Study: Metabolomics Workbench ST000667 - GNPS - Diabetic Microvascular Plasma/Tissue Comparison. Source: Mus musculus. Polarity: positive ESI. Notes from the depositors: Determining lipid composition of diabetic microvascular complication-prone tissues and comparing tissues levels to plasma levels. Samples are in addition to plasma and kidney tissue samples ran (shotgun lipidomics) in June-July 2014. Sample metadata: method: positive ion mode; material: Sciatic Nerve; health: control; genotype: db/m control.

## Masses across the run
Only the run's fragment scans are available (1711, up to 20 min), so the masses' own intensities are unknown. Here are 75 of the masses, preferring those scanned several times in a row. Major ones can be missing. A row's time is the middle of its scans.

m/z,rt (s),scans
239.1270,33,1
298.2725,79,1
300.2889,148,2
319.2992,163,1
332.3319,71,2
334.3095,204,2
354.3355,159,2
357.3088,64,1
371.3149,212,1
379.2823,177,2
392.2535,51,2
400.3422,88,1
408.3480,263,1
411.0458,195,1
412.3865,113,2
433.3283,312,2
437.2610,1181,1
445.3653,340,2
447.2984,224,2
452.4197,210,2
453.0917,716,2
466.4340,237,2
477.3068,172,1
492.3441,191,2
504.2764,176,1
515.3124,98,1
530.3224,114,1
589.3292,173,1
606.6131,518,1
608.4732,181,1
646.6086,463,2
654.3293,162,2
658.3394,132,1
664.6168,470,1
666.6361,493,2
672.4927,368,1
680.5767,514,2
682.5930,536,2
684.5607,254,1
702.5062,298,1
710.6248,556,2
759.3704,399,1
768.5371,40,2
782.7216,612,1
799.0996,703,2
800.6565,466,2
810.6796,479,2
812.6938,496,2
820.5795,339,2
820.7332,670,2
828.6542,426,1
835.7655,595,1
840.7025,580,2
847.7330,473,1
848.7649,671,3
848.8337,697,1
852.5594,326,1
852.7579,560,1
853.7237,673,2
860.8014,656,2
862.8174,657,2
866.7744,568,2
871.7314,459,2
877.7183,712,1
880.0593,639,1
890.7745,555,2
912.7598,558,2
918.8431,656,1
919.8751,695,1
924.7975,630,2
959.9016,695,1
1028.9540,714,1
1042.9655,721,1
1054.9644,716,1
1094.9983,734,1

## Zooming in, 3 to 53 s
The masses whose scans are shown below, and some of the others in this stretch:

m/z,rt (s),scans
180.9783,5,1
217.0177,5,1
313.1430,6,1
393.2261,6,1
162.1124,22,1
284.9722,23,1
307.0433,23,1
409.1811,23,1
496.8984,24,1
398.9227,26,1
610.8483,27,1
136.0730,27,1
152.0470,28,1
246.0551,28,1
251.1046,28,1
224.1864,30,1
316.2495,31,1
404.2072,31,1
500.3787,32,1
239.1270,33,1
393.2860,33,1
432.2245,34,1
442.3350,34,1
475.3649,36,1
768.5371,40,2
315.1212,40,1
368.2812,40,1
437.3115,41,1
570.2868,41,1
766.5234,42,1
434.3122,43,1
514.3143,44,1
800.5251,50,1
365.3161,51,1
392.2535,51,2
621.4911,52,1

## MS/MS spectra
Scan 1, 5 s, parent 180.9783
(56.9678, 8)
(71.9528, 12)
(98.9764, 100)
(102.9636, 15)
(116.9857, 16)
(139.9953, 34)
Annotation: Reads as inorganic or metal-containing ion.

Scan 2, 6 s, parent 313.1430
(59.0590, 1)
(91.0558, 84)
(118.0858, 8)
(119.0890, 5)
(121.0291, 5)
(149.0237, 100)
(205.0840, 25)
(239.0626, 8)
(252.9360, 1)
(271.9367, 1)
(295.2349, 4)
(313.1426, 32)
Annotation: Best ion formula, uncertain: C19H21O4+. The call may need more than this one scan.

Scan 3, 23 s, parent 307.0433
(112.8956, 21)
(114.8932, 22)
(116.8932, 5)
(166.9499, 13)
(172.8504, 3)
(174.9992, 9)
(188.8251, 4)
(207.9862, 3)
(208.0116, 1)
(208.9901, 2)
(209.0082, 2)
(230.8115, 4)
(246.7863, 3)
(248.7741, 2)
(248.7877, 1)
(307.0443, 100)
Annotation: Reads as inorganic or metal-containing ion.

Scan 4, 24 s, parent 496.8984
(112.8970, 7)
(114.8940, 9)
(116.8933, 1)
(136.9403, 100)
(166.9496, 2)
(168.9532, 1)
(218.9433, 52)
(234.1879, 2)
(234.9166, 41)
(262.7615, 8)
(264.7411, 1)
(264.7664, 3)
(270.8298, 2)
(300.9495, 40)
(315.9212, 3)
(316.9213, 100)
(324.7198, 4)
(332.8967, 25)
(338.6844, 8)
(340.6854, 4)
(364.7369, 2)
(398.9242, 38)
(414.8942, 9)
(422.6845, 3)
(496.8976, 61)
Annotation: Reads as inorganic or metal-containing ion.

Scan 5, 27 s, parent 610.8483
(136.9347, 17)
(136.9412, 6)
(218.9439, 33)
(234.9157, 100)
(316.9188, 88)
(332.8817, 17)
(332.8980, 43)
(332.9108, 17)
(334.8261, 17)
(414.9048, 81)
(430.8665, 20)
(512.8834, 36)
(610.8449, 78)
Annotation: Reads as inorganic or metal-containing ion.

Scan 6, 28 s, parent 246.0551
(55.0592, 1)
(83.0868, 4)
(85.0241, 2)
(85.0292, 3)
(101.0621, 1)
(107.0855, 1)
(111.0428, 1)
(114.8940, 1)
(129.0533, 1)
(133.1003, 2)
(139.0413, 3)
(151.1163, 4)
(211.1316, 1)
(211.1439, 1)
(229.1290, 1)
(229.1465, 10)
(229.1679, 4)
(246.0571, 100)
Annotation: Low-mass fragments fit 85.0292 C4H5O2+, 83.0868 C6H11+.

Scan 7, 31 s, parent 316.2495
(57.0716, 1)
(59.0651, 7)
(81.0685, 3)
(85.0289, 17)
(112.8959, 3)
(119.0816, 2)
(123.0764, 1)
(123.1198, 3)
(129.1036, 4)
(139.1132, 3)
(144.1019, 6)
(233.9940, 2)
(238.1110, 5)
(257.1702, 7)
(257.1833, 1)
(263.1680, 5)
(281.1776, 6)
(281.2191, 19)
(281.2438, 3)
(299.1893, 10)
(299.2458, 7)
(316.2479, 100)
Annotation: Low-mass fragments fit 139.1132 C9H15O+, 85.0289 C4H5O2+.

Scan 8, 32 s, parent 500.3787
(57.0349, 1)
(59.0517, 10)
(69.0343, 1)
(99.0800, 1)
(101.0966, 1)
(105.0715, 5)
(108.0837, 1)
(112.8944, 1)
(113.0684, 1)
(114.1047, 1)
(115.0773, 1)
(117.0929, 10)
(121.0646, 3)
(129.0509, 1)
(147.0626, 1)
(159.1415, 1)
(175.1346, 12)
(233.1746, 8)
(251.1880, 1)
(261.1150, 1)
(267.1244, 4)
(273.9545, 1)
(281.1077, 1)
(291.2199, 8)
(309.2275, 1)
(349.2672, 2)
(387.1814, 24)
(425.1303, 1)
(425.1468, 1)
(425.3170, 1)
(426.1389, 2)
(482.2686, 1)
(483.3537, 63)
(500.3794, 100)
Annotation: [M+NH4]+ of C24H50O9, probably PPG (8), CC(O)COC(C)COC(C)COC(C)COC(C)COC(C)COC(C)COC(C)CO. Likely class: Organooxygen compounds.
Peak formulas, by exact mass: m/z 121.0646 C8H9O+ | m/z 175.1346 C9H19O3+ | m/z 233.1746 C12H25O4+ | m/z 483.3537 C24H51O9+ loss of NH3 | m/z 500.3794 precursor
Candidates for C24H50O9 [M+NH4]+, with the chance of each: PPG (8), CC(O)COC(C)COC(C)COC(C)COC(C)COC(C)COC(C)COC(C)CO 70% | CC(O)COC(C)COC(C)COC(C)COCC(C)OCC(C)OCC(C)OCC(C)O 8% | OCCCOCCCOCCCOCCCOCCCOCCCOCCCOCCCO 4% | none of these 18%

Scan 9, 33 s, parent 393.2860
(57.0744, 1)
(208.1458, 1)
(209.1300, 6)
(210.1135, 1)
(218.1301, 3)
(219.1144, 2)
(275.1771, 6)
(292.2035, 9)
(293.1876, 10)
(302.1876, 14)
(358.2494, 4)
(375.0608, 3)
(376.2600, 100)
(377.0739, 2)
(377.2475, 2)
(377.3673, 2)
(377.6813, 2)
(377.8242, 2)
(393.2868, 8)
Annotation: [M+NH4]+ of C21H33N3O3; best candidate, uncertain: CC(C)(C)C(=O)Nc1cc(NC(=O)C(C)(C)C)cc(NC(=O)C(C)(C)C)c1. Likely class: Benzene and substituted derivatives.
Peak formulas, by exact mass: m/z 209.1300 C11H17N2O2+ | m/z 275.1771 C16H23N2O2+ | m/z 292.2035 C16H26N3O2+ | m/z 293.1876 C16H25N2O3+ | m/z 302.1876 C19H26O3+• | m/z 376.2600 C21H34N3O3+ loss of NH3 | m/z 393.2868 precursor
Candidates for C21H33N3O3 [M+NH4]+, with the chance of each: CC(C)(C)C(=O)Nc1cc(NC(=O)C(C)(C)C)cc(NC(=O)C(C)(C)C)c1 64% | N-[3,5-bis(2-methylbutanoylamino)phenyl]-2-methylbutanamide, CCC(C)C(=O)Nc1cc(NC(=O)C(C)CC)cc(NC(=O)C(C)CC)c1 5% | none of these 31%

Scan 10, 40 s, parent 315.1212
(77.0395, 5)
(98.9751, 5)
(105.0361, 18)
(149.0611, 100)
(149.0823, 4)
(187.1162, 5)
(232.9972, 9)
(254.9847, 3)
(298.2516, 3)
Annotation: [M+H]+ of C18H18O5; best candidate, uncertain: Diethylene glycol dibenzoate, O=C(OCCOCCOC(=O)c1ccccc1)c1ccccc1. A better scan would help confirm this.
Peak formulas, by exact mass: m/z 77.0395 C6H5+ | m/z 149.0611 C9H9O2+ | m/z 149.0823 C6H13O4+
Candidates for C18H18O5 [M+H]+, with the chance of each: Diethylene glycol dibenzoate, O=C(OCCOCCOC(=O)c1ccccc1)c1ccccc1 53% | none of these 47%

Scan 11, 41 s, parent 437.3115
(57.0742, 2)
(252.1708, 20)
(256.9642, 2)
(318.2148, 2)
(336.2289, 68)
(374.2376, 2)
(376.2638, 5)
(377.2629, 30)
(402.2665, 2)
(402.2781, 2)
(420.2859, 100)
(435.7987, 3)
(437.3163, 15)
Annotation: Best ion formula, uncertain: C23H41N4O4+.
Peak formulas, by exact mass: m/z 252.1708 C13H22N3O2+ | m/z 336.2289 C18H30N3O3+ | m/z 420.2859 C23H38N3O4+ loss of NH3 | m/z 437.3163 precursor

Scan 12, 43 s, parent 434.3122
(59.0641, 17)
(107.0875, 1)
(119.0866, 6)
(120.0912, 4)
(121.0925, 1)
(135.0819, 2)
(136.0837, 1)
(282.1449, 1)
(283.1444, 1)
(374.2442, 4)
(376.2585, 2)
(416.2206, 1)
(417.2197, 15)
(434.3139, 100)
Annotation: Low-mass fragments fit 135.0819 C9H11O+, 119.0866 C9H11+.

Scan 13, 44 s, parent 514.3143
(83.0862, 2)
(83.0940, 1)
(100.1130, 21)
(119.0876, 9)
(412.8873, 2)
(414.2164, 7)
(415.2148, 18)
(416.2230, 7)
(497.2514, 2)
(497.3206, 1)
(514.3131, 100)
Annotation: Low-mass fragments fit 100.1130 C6H14N+, 83.0862 C6H11+.

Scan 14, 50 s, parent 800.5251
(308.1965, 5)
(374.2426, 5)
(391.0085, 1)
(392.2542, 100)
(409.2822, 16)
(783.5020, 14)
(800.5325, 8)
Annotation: C42H70N7O8+; most likely C21H33N3O4 as [2M+NH4]+. No structure assigned. Likely class: Benzene and substituted derivatives. This ion alone may not settle the call.
Peak formulas, by exact mass: m/z 308.1965 C16H26N3O3+ | m/z 783.5020 C42H67N6O8+ loss of NH3 | m/z 800.5325 precursor

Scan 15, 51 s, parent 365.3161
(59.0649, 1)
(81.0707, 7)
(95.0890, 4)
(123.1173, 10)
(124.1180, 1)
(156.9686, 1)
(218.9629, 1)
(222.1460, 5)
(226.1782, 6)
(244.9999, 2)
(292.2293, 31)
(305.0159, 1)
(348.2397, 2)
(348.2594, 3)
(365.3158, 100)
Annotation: Low-mass fragments fit 123.1173 C9H15+, 81.0707 C6H9+. Ranked ion formulas (unconfirmed): C22H41N2O2+, score 0.30.

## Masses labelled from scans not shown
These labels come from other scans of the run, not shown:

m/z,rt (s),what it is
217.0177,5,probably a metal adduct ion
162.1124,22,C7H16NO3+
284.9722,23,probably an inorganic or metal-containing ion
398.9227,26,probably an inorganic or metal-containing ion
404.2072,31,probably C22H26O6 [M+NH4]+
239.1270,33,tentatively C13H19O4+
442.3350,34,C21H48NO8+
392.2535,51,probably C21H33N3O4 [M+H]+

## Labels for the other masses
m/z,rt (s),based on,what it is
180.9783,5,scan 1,probably an inorganic or metal-containing ion
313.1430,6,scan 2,tentatively C19H21O4+
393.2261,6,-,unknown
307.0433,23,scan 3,probably an inorganic or metal-containing ion
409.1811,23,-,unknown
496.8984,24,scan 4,probably an inorganic or metal-containing ion
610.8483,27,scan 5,probably an inorganic or metal-containing ion
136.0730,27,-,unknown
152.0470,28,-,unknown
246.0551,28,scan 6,unknown
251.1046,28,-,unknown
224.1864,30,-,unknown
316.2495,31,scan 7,unknown
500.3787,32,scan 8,"likely PPG (8), C24H50O9 [M+NH4]+, usually a lab contaminant"
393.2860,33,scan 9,"tentatively CC(C)(C)C(=O)Nc1cc(NC(=O)C(C)(C)C)cc(NC(=O)C(C)(C)C)c1, C21H33N3O3 [M+NH4]+, usually a lab contaminant"
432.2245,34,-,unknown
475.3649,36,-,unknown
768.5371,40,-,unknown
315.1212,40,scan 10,"tentatively Diethylene glycol dibenzoate, C18H18O5 [M+H]+, usually a lab contaminant"
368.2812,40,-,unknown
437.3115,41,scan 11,tentatively C23H41N4O4+
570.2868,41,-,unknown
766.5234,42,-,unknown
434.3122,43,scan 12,unknown
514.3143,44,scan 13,unknown
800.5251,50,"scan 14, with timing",probably [2M+NH4]+ of the molecule that gives 392.2535 (C21H33N3O4)
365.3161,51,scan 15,unknown
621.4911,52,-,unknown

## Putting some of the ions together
- At 51 s, 2 masses probably come from one molecule, C21H33N3O4: 392.2535 [M+H]+ and 800.5251 [2M+NH4]+.